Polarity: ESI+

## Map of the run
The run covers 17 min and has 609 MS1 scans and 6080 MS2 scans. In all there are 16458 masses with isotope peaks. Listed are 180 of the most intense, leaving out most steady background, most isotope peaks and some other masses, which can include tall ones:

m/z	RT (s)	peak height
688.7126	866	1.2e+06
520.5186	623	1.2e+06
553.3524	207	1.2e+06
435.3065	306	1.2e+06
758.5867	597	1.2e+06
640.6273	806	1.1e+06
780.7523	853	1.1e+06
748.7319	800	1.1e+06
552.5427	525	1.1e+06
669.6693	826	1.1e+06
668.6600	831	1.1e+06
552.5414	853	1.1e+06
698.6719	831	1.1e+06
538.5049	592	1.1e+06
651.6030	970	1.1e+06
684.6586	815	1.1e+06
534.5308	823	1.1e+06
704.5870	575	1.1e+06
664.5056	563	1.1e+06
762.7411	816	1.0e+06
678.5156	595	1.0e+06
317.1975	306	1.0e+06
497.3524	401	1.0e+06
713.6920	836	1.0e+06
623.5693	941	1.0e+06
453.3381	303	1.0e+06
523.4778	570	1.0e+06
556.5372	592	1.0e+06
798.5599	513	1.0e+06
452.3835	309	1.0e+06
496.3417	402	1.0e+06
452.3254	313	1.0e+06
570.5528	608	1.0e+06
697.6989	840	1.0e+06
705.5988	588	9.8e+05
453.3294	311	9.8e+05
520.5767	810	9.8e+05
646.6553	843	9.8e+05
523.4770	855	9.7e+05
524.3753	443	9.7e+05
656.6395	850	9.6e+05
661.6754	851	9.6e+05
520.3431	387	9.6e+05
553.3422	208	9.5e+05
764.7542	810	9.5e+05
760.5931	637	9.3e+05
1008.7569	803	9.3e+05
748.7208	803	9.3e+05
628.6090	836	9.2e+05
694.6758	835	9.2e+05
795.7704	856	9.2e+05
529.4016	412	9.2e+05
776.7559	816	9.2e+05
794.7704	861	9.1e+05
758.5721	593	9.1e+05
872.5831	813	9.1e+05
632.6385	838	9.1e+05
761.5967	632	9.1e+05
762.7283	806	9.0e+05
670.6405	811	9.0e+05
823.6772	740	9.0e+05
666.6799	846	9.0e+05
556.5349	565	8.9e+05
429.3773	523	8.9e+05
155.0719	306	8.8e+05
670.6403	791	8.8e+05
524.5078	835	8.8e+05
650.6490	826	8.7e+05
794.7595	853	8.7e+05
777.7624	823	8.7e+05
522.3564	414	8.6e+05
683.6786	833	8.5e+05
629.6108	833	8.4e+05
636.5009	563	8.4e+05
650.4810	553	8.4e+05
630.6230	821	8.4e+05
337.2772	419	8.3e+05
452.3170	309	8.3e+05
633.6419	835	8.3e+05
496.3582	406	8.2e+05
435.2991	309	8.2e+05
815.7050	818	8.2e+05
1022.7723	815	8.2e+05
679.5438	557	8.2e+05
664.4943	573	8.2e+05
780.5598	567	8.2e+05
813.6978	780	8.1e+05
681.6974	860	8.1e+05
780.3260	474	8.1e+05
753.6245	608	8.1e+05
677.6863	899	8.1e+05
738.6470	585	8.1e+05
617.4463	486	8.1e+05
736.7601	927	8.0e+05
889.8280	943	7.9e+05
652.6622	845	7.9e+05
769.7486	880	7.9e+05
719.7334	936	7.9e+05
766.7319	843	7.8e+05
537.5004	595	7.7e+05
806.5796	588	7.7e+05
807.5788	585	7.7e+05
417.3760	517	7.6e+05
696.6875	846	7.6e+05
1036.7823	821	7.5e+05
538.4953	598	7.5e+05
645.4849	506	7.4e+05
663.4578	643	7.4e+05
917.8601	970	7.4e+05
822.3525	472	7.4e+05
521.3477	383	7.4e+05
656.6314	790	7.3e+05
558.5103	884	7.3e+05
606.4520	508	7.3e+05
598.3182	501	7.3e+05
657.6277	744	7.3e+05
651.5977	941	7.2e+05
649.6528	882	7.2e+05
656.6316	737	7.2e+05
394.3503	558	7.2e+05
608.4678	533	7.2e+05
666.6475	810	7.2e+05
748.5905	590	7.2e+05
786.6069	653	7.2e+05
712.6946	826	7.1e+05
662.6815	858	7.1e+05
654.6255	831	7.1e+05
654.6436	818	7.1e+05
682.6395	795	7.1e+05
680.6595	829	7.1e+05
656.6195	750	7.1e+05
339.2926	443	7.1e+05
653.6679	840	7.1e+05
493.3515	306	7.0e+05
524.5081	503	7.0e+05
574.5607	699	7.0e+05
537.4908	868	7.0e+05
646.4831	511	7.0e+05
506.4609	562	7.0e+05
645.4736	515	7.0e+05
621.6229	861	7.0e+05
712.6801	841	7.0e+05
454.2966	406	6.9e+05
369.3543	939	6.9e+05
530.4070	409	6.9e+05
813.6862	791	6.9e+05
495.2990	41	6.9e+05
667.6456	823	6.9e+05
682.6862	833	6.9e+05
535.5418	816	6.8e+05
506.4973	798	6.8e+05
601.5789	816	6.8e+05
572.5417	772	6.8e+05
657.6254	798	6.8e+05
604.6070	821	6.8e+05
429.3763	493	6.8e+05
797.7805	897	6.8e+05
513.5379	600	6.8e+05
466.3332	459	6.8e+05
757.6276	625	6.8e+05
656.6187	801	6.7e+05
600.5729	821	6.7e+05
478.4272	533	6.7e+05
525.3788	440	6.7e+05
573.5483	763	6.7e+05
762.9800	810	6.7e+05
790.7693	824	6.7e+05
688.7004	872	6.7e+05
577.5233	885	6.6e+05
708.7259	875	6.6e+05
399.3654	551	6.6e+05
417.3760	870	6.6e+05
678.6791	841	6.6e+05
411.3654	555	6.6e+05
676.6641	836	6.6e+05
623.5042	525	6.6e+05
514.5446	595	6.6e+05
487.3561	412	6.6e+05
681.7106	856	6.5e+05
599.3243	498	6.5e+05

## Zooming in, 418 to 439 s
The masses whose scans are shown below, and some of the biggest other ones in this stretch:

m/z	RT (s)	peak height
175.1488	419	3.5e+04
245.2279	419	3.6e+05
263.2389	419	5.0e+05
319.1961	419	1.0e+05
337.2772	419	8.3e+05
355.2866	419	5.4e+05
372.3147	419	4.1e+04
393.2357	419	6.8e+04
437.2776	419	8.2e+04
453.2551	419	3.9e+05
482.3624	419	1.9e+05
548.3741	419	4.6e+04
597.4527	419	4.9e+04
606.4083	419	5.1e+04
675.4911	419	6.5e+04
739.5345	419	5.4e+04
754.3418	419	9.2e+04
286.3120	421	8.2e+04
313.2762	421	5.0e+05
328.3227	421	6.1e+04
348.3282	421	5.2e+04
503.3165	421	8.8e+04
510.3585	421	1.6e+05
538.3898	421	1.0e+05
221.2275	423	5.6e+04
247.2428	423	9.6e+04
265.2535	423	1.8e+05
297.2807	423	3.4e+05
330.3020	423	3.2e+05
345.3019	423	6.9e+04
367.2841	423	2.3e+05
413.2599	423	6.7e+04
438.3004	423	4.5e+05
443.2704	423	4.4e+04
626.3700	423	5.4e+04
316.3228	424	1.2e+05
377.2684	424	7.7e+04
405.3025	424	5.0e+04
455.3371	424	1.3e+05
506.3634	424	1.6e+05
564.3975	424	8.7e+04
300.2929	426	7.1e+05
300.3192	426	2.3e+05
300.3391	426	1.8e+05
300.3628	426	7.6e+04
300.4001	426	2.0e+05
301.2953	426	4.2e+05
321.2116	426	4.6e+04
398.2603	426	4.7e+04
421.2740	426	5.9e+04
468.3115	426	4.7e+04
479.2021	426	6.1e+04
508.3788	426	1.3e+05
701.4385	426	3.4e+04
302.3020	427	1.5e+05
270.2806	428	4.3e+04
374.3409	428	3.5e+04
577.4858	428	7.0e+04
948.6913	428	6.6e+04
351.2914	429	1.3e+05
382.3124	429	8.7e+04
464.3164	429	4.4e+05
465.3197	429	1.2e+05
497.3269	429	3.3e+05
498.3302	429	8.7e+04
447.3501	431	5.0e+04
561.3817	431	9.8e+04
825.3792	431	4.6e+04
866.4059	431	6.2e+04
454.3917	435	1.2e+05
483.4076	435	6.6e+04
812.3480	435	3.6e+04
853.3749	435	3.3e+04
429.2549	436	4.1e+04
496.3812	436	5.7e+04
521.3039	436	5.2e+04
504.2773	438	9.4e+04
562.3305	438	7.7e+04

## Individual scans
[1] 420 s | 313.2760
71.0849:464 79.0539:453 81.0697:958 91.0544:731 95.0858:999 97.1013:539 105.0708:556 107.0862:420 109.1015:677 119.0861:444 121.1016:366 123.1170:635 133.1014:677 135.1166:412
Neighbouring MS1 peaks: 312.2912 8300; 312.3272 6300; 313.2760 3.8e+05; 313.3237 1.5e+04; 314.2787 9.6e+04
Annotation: Ion C19H37O3+, likely [M+H]+ of C19H36O3; structure open.
Annotated peaks:
- 135.1166: C10H15+
- 133.1014: C10H13+
- 123.1170: C9H15+ (C10H22O3 lost)
- 121.1016: C9H13+
- 119.0861: C9H11+
- 109.1015: C8H13+
- 107.0862: C8H11+
- 105.0708: C8H9+
- 97.1013: C7H13+
- 95.0858: C7H11+
- 91.0544: C7H7+
- 81.0697: C6H9+
- 79.0539: C6H7+
- 71.0849: C5H11+

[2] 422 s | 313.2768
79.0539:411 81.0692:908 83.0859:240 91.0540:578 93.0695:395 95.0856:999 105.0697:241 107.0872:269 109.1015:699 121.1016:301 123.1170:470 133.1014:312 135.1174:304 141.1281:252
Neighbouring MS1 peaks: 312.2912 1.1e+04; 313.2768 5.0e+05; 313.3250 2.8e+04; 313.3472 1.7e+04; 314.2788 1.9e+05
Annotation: Ion C19H37O3+, likely [M+H]+ of C19H36O3; structure open.
Annotated peaks:
- 141.1281: C9H17O+ (C10H20O2 lost)
- 135.1174: C10H15+
- 133.1014: C10H13+
- 123.1170: C9H15+ (C10H22O3 lost)
- 121.1016: C9H13+
- 109.1015: C8H13+
- 105.0697: C8H9+
- 95.0856: C7H11+
- 93.0695: C7H9+
- 91.0540: C7H7+
- 83.0859: C6H11+
- 81.0692: C6H9+
- 79.0539: C6H7+

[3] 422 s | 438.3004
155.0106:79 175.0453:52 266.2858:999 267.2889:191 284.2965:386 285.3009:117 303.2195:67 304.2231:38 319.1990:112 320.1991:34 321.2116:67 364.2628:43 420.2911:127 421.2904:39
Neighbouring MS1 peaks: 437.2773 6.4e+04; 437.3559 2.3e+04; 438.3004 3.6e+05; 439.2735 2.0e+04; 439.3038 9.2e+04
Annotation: [M+H]+ of C21H44NO6P. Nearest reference: LPE O-16:1; the fit is partial. Compound class: ether lysophosphatidylethanolamine.
Annotated peaks:
- 420.2911: C21H43NO5P+ (H2O lost)
- 364.2628: C18H39NO4P+ (C3H6O2 lost)
- 284.2965: C18H38NO+ (C3H7O5P lost)
- 266.2858: C18H36N+ (C3H9O6P lost)
- 155.0106: C3H8O5P+

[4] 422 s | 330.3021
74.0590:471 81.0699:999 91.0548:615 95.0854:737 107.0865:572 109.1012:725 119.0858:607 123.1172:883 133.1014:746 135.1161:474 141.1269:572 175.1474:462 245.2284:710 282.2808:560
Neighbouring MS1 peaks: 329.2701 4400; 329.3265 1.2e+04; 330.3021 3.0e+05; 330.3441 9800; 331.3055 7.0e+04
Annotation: Ion C19H40NO3+, likely [M+H]+ of C19H39NO3; structure open.
Annotated peaks:
- 282.2808: C18H36NO+ (CH4O2 lost)
- 245.2284: C18H29+
- 141.1269: C9H17O+ (C10H23NO2 lost)
- 133.1014: C10H13+
- 123.1172: C9H15+
- 119.0858: C9H11+
- 109.1012: C8H13+
- 107.0865: C8H11+
- 95.0854: C7H11+
- 91.0548: C7H7+
- 81.0699: C6H9+

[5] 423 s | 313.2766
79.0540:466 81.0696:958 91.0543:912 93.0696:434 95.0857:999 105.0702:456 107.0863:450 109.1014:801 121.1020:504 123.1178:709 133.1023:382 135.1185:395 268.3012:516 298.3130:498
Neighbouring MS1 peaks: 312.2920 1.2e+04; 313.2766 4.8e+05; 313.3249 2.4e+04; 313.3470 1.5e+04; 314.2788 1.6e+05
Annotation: Ion C19H37O3+, likely [M+H]+ of C19H36O3; structure open.
Annotated peaks:
- 133.1023: C10H13+
- 123.1178: C9H15+ (C10H22O3 lost)
- 121.1020: C9H13+
- 109.1014: C8H13+
- 107.0863: C8H11+
- 105.0702: C8H9+
- 95.0857: C7H11+
- 93.0696: C7H9+
- 91.0543: C7H7+
- 81.0696: C6H9+
- 79.0540: C6H7+

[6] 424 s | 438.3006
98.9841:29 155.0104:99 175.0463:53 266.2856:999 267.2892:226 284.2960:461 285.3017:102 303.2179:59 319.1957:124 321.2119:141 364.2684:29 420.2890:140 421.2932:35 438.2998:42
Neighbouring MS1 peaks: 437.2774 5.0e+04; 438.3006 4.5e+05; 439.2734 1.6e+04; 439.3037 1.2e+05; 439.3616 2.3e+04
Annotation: Tentative: LPE O-16:1 (C21H44NO6P, [M+H]+). Belongs to ether lysophosphatidylethanolamine.
Annotated peaks:
- 438.2998: C21H45NO6P+ (precursor)
- 420.2890: C21H43NO5P+ (H2O lost)
- 284.2960: C18H38NO+ (C3H7O5P lost)
- 266.2856: C18H36N+ (C3H9O6P lost)
- 155.0104: C3H8O5P+
- 98.9841: H4O4P+

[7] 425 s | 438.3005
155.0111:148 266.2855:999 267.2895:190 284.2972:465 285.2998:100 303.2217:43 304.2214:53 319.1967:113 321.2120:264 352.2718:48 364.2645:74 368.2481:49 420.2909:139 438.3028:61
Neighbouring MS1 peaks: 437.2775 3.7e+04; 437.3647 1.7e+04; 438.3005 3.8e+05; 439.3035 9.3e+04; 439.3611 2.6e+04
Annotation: C21H44NO6P, [M+H]+: LPE O-16:1 or an isomer (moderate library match). Class: ether lysophosphatidylethanolamine.
Annotated peaks:
- 438.3028: C21H45NO6P+ (precursor)
- 420.2909: C21H43NO5P+ (H2O lost)
- 284.2972: C18H38NO+ (C3H7O5P lost)
- 266.2855: C18H36N+ (C3H9O6P lost)
- 155.0111: C3H8O5P+

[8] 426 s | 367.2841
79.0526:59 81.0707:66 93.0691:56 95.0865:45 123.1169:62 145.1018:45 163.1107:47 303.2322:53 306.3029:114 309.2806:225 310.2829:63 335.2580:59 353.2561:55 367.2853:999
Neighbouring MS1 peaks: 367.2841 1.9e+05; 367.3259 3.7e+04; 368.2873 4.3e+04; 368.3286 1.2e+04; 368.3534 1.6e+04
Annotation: Precursor loses CH4O to 335.2580. By mass alone: 145.1018 C11H13+, 123.1169 C9H15+, 95.0865 C7H11+, 81.0707 C6H9+.

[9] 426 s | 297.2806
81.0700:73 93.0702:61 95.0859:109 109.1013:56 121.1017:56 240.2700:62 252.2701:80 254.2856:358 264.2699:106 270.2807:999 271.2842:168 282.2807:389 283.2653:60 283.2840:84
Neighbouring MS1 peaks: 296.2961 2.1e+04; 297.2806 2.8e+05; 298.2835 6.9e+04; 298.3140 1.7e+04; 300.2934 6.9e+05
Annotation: Best ion formula, uncertain: C19H37O2+. This spectrum alone may not be enough to confirm it. Much of the strong signal is not assigned to this ion.

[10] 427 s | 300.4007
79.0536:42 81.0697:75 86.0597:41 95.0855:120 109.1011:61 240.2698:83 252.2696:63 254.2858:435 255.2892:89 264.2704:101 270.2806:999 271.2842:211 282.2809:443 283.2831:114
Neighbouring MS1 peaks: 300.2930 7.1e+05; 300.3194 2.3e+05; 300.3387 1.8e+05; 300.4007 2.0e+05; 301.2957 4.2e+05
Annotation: By mass alone: 95.0855 C7H11+, 81.0697 C6H9+. The spectrum may be mixed.

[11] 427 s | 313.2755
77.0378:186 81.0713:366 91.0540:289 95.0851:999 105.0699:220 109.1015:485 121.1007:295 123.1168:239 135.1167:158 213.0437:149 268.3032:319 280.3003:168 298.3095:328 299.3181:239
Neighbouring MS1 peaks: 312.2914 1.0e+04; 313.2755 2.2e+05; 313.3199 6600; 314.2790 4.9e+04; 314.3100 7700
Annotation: Ion C19H37O3+, likely [M+H]+ of C19H36O3; structure open.
Annotated peaks:
- 135.1167: C10H15+
- 123.1168: C9H15+ (C10H22O3 lost)
- 121.1007: C9H13+
- 109.1015: C8H13+
- 105.0699: C8H9+
- 95.0851: C7H11+
- 91.0540: C7H7+
- 77.0378: C6H5+

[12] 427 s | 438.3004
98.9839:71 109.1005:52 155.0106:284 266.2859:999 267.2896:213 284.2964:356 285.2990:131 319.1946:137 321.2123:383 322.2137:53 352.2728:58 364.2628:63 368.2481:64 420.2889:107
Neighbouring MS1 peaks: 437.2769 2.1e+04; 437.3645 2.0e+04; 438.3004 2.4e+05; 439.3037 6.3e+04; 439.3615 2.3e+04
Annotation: Ion C21H45NO6P+, likely [M+H]+ of C21H44NO6P; structure open. Class: Glycerophospholipids.
Annotated peaks:
- 420.2889: C21H43NO5P+ (H2O lost)
- 364.2628: C18H39NO4P+ (C3H6O2 lost)
- 284.2964: C18H38NO+ (C3H7O5P lost)
- 266.2859: C18H36N+ (C3H9O6P lost)
- 155.0106: C3H8O5P+
- 109.1005: C8H13+
- 98.9839: H4O4P+

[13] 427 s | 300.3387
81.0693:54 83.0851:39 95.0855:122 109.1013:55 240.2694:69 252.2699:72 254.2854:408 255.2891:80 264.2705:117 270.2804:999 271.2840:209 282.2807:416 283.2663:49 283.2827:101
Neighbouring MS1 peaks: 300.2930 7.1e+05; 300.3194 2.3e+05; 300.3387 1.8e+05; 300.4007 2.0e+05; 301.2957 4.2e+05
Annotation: By mass alone: 95.0855 C7H11+. The spectrum may be mixed.

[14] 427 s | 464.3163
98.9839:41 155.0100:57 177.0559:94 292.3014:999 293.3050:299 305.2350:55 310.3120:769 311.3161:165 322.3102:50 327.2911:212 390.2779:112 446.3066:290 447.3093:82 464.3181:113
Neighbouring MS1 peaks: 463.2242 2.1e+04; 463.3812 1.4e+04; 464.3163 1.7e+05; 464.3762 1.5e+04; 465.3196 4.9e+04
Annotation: Ion C23H47NO6P+, likely [M+H]+ of C23H46NO6P; structure open. Class: Glycerophospholipids.
Annotated peaks:
- 464.3181: C23H47NO6P+ (precursor)
- 446.3066: C23H45NO5P+ (H2O lost)
- 390.2779: C20H41NO4P+ (C3H6O2 lost)
- 327.2911: C20H39O3+ (C3H8NO3P lost)
- 322.3102: C21H40NO+ (C2H7O5P lost)
- 310.3120: C20H40NO+ (C3H7O5P lost)
- 292.3014: C20H38N+ (C3H9O6P lost)
- 177.0559: C10H9O3+
- 155.0100: C3H8O5P+
- 98.9839: H4O4P+
Candidates for C23H46NO6P [M+H]+, with the chance of each:
- CCCCCC=CCC=CCCCCCCCCNCCOP(=O)(O)OCC(O)CO (in silico): 0.14
- none of these: 0.86

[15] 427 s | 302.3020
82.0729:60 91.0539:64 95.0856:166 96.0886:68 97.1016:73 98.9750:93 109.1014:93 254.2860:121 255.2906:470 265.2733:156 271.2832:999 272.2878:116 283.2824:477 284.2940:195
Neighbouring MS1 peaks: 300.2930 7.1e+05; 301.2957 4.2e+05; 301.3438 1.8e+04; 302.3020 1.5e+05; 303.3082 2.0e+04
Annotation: By mass alone: 97.1016 C7H13+, 95.0856 C7H11+, 91.0539 C7H7+.

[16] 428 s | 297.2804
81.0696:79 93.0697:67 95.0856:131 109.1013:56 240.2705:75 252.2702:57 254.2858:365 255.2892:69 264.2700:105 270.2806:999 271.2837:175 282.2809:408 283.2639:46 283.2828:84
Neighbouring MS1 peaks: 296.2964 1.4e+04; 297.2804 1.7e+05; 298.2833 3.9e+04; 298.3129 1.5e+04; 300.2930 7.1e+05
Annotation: By mass alone: 109.1013 C8H13+, 95.0856 C7H11+, 93.0697 C7H9+, 81.0696 C6H9+.

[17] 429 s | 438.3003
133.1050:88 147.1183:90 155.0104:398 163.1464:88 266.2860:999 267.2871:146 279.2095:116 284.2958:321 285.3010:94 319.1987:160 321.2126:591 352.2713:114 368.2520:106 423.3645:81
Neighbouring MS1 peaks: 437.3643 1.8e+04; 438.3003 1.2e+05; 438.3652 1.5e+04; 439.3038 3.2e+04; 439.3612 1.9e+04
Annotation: Tentatively the lipid LPE O-16:1 (C21H44NO6P, [M+H]+).
Annotated peaks:
- 284.2958: C18H38NO+ (C3H7O5P lost)
- 279.2095: C14H32O3P+ (C7H13NO3 lost)
- 266.2860: C18H36N+ (C3H9O6P lost)
- 155.0104: C3H8O5P+
- 147.1183: C11H15+

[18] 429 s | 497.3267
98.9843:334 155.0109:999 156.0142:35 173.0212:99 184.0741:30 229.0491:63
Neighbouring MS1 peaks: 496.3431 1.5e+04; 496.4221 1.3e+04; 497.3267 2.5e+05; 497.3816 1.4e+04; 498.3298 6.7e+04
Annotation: [M+H]+ of LPG O-18:1, C24H49O8P.
Annotated peaks:
- 173.0212: C3H10O6P+
- 155.0109: C3H8O5P+
- 98.9843: H4O4P+

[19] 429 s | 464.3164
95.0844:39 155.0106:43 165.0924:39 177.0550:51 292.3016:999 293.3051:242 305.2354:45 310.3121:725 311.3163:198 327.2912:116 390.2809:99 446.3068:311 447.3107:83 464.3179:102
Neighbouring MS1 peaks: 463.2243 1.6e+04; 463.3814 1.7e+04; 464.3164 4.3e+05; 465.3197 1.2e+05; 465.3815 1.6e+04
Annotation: Ion C23H47NO6P+, likely [M+H]+ of C23H46NO6P; structure open. Class: Glycerophospholipids.
Annotated peaks:
- 464.3179: C23H47NO6P+ (precursor)
- 446.3068: C23H45NO5P+ (H2O lost)
- 327.2912: C20H39O3+ (C3H8NO3P lost)
- 310.3121: C20H40NO+ (C3H7O5P lost)
- 292.3016: C20H38N+ (C3H9O6P lost)
- 177.0550: C10H9O3+
- 155.0106: C3H8O5P+
Candidates for C23H46NO6P [M+H]+, with the chance of each:
- CCCCCC=CCC=CCCCCCCCCNCCOP(=O)(O)OCC(O)CO (in silico): 0.14
- none of these: 0.86

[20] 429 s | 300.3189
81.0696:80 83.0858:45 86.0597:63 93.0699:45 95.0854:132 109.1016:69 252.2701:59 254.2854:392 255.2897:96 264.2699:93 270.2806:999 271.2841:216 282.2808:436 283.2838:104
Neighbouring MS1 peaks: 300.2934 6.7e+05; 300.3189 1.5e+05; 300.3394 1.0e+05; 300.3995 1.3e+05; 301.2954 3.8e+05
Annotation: By mass alone: 95.0854 C7H11+, 86.0597 C4H8NO+, 81.0696 C6H9+. The spectrum may be mixed.

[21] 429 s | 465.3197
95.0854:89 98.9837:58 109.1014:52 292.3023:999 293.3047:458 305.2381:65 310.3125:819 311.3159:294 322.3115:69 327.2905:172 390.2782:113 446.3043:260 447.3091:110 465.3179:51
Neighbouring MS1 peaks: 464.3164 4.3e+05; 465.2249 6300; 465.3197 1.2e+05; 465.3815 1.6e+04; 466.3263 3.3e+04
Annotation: Ion C23H47NO6P+, likely [M+H]+ of C23H46NO6P; structure open. Class: Glycerophospholipids. The selected precursor is its M+1 isotope peak.

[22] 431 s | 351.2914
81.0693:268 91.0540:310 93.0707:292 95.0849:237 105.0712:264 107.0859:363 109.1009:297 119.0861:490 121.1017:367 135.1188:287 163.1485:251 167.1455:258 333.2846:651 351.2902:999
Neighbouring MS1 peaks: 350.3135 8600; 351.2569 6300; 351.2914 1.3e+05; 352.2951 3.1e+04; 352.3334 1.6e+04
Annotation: The ion is C22H39O3+. A better scan would help confirm this.
Annotated peaks:
- 351.2902: C22H39O3+ (precursor)
- 163.1485: C12H19+ (C10H20O3 lost)
- 121.1017: C9H13+
- 119.0861: C9H11+
- 109.1009: C8H13+
- 107.0859: C8H11+
- 105.0712: C8H9+
- 95.0849: C7H11+
- 93.0707: C7H9+
- 91.0540: C7H7+
- 81.0693: C6H9+

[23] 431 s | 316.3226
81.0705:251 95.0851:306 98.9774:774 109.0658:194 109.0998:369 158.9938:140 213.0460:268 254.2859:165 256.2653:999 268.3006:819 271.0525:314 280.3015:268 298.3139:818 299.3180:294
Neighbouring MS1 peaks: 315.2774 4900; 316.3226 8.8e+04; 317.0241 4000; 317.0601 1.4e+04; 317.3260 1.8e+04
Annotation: Best ion formula, uncertain: C19H42NO2+.

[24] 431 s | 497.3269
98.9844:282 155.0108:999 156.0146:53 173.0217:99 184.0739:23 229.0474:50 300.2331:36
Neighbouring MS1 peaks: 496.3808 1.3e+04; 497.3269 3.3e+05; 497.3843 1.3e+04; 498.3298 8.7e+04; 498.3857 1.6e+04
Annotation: [M+H]+ of LPG O-18:1, C24H49O8P.
Annotated peaks:
- 229.0474: C6H14O7P+
- 173.0217: C3H10O6P+
- 155.0108: C3H8O5P+
- 98.9844: H4O4P+

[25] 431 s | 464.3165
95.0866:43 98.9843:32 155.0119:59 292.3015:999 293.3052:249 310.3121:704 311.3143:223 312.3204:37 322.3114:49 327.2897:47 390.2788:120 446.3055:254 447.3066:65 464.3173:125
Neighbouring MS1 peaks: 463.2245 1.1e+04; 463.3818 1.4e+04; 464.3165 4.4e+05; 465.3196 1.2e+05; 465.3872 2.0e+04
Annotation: Level 3: C23H46NO6P | [M+H]+ | LPE O-18:2 or isomer. Double-bond position and branching are not determined. Belongs to ether lysophosphatidylethanolamine.
Annotated peaks:
- 464.3173: C23H47NO6P+ (precursor)
- 446.3055: C23H45NO5P+ (H2O lost)
- 390.2788: C20H41NO4P+ (C3H6O2 lost)
- 310.3121: C20H40NO+ (C3H7O5P lost)
- 292.3015: C20H38N+ (C3H9O6P lost)
- 155.0119: C3H8O5P+

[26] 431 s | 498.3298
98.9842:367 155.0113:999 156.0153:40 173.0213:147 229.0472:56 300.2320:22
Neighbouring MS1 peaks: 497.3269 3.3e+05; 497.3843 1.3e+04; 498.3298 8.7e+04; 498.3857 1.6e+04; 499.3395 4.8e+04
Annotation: Tentatively the lipid LPG O-18:1 (C24H49O8P, [M+H]+). The selected precursor is its M+1 isotope peak.

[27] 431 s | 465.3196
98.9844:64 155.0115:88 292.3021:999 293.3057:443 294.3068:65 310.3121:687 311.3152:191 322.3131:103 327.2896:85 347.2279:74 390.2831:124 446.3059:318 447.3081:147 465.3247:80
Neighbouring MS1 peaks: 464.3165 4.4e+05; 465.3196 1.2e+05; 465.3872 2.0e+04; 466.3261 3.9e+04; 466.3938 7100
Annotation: Probably LPE O-18:2, C23H46NO6P, as [M+H]+. The selected precursor is its M+1 isotope peak.

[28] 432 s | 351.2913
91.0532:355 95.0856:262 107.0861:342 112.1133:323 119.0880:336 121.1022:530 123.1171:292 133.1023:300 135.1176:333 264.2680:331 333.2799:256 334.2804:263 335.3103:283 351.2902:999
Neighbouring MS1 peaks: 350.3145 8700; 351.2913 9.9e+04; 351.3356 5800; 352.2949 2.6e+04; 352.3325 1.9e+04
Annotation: The ion is C22H39O3+.
Annotated peaks:
- 351.2902: C22H39O3+ (precursor)
- 333.2799: C22H37O2+ (H2O lost)
- 135.1176: C10H15+
- 133.1023: C10H13+
- 123.1171: C9H15+
- 121.1022: C9H13+
- 107.0861: C8H11+
- 95.0856: C7H11+

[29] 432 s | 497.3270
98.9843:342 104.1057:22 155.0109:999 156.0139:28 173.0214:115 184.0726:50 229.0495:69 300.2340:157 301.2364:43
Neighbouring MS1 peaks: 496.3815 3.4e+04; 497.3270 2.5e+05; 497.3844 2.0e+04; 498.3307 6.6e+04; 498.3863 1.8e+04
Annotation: Tentatively the lipid LPG O-18:1 (C24H49O8P, [M+H]+).
Annotated peaks:
- 173.0214: C3H10O6P+
- 155.0109: C3H8O5P+
- 98.9843: H4O4P+

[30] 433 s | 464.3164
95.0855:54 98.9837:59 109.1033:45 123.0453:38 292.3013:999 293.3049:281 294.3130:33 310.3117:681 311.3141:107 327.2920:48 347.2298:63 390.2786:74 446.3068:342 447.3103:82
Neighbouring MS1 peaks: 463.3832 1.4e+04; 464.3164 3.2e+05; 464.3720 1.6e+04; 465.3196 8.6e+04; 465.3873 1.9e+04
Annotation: [M+H]+ of C23H46NO6P. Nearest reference: LPE O-18:2; the fit is partial. Class: ether lysophosphatidylethanolamine.
Annotated peaks:
- 446.3068: C23H45NO5P+ (H2O lost)
- 390.2786: C20H41NO4P+ (C3H6O2 lost)
- 310.3117: C20H40NO+ (C3H7O5P lost)
- 292.3013: C20H38N+ (C3H9O6P lost)

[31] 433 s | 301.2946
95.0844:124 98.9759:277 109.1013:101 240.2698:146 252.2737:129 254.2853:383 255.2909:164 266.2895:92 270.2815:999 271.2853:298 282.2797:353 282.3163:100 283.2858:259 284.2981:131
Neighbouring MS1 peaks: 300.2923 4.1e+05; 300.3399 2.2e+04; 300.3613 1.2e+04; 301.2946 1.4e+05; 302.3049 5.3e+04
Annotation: Ion C18H38NO2+, likely [M+H]+ of C18H37NO2; structure open. The selected precursor is its M+1 isotope peak.

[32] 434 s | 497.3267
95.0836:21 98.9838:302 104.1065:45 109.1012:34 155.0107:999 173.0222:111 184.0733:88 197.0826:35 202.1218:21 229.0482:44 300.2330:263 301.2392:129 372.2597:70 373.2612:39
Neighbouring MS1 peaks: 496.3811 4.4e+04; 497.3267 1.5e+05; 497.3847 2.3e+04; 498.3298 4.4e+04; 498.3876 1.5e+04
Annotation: Tentatively the lipid LPG O-18:1 (C24H49O8P, [M+H]+).
Annotated peaks:
- 229.0482: C6H14O7P+
- 173.0222: C3H10O6P+
- 155.0107: C3H8O5P+
- 98.9838: H4O4P+

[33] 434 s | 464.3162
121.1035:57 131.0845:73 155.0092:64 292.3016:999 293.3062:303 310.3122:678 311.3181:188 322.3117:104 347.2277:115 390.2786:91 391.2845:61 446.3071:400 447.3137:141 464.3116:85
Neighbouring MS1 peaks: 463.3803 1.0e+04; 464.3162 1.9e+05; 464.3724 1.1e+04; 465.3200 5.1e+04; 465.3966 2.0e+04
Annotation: Ion C23H47NO6P+, likely [M+H]+ of C23H46NO6P; structure open. Class: Glycerophospholipids.
Annotated peaks:
- 464.3116: C23H47NO6P+ (precursor)
- 446.3071: C23H45NO5P+ (H2O lost)
- 390.2786: C20H41NO4P+ (C3H6O2 lost)
- 322.3117: C21H40NO+ (C2H7O5P lost)
- 310.3122: C20H40NO+ (C3H7O5P lost)
- 292.3016: C20H38N+ (C3H9O6P lost)
Candidates for C23H46NO6P [M+H]+, with the chance of each:
- CCCCCC=CCC=CCCCCCCCCNCCOP(=O)(O)OCC(O)CO (in silico): 0.14
- none of these: 0.86

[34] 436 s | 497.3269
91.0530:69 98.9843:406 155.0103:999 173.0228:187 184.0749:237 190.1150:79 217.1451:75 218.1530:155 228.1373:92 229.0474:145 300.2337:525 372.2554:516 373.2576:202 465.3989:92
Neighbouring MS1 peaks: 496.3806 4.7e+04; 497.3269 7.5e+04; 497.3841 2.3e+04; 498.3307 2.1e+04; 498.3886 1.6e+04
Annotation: Tentatively the lipid LPG O-18:1 (C24H49O8P, [M+H]+). A better scan would help confirm this.
Annotated peaks:
- 229.0474: C6H14O7P+
- 217.1451: C11H21O4+
- 155.0103: C3H8O5P+
- 98.9843: H4O4P+

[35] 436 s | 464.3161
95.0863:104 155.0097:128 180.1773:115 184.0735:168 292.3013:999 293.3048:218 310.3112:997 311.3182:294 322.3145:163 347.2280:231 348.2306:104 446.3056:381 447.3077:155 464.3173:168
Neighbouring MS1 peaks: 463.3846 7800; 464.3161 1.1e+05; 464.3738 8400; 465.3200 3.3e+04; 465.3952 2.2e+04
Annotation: Ion C23H47NO6P+, likely [M+H]+ of C23H46NO6P; structure open. Class: Glycerophospholipids.
Annotated peaks:
- 464.3173: C23H47NO6P+ (precursor)
- 446.3056: C23H45NO5P+ (H2O lost)
- 310.3112: C20H40NO+ (C3H7O5P lost)
- 292.3013: C20H38N+ (C3H9O6P lost)
- 184.0735: C5H15NO4P+
- 95.0863: C7H11+

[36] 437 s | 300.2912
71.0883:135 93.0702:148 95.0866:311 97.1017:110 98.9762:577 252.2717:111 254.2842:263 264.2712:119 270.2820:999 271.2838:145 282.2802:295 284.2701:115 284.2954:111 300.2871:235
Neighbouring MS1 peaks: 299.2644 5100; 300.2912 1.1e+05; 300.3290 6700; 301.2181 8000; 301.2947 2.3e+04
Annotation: Ion C18H38NO2+, likely [M+H]+ of C18H37NO2; structure open.

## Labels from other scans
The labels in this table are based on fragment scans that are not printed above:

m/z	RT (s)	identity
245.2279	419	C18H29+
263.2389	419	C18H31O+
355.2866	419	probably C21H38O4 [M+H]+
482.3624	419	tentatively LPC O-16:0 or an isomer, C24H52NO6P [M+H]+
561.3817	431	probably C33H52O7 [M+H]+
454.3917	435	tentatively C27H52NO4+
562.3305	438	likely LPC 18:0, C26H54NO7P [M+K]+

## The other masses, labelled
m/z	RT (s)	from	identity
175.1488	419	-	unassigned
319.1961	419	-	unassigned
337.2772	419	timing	probably [M+H-H2O]+ of the molecule that gives 355.2866 (C21H38O4)
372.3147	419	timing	probably [M+NH4]+ of the molecule that gives 355.2866 (C21H38O4)
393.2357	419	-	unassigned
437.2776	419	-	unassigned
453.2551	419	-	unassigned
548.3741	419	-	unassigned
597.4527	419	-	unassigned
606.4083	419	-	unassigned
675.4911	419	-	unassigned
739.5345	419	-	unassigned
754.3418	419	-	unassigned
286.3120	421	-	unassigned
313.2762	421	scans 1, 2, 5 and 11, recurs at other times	probably C19H36O3 [M+H]+ (perhaps background, or a peak's tail)
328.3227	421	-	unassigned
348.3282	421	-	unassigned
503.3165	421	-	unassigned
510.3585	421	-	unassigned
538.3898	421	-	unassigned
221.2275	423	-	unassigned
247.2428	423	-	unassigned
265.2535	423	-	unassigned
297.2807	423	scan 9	tentatively C19H37O2+ (the spectrum may be mixed)
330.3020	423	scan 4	probably C19H39NO3 [M+H]+
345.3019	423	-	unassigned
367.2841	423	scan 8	unassigned
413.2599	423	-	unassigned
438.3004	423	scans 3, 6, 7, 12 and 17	tentatively LPE O-16:1 or an isomer, C21H44NO6P [M+H]+
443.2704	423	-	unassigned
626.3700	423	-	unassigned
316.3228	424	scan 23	tentatively C19H42NO2+
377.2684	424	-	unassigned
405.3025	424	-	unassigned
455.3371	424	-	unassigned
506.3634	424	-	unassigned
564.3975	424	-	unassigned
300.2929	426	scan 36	probably C18H37NO2 [M+H]+
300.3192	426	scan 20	unassigned
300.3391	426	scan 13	unassigned
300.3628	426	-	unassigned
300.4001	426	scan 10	unassigned
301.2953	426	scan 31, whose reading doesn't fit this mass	unassigned
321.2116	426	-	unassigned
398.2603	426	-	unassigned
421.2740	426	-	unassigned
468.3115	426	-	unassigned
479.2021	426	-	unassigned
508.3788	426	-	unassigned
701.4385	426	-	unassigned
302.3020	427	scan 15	unassigned
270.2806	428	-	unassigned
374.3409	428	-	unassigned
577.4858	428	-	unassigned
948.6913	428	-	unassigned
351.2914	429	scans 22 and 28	probably C22H39O3+
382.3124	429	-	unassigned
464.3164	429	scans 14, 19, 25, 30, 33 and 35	tentatively LPE O-18:2 or an isomer, C23H46NO6P [M+H]+
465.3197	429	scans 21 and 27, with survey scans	probably an isotope peak of 464.3164
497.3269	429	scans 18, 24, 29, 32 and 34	LPG O-18:1, C24H49O8P [M+H]+
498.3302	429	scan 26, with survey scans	probably an isotope peak of 497.3269
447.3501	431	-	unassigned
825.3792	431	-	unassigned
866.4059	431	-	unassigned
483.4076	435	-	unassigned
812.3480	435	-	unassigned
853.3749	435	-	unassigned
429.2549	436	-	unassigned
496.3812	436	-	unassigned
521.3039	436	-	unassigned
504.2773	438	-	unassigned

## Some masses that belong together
- At 419 s, 3 masses probably come from one molecule, C21H38O4: 355.2866 [M+H]+, 372.3147 [M+NH4]+ and 337.2772 [M+H-H2O]+.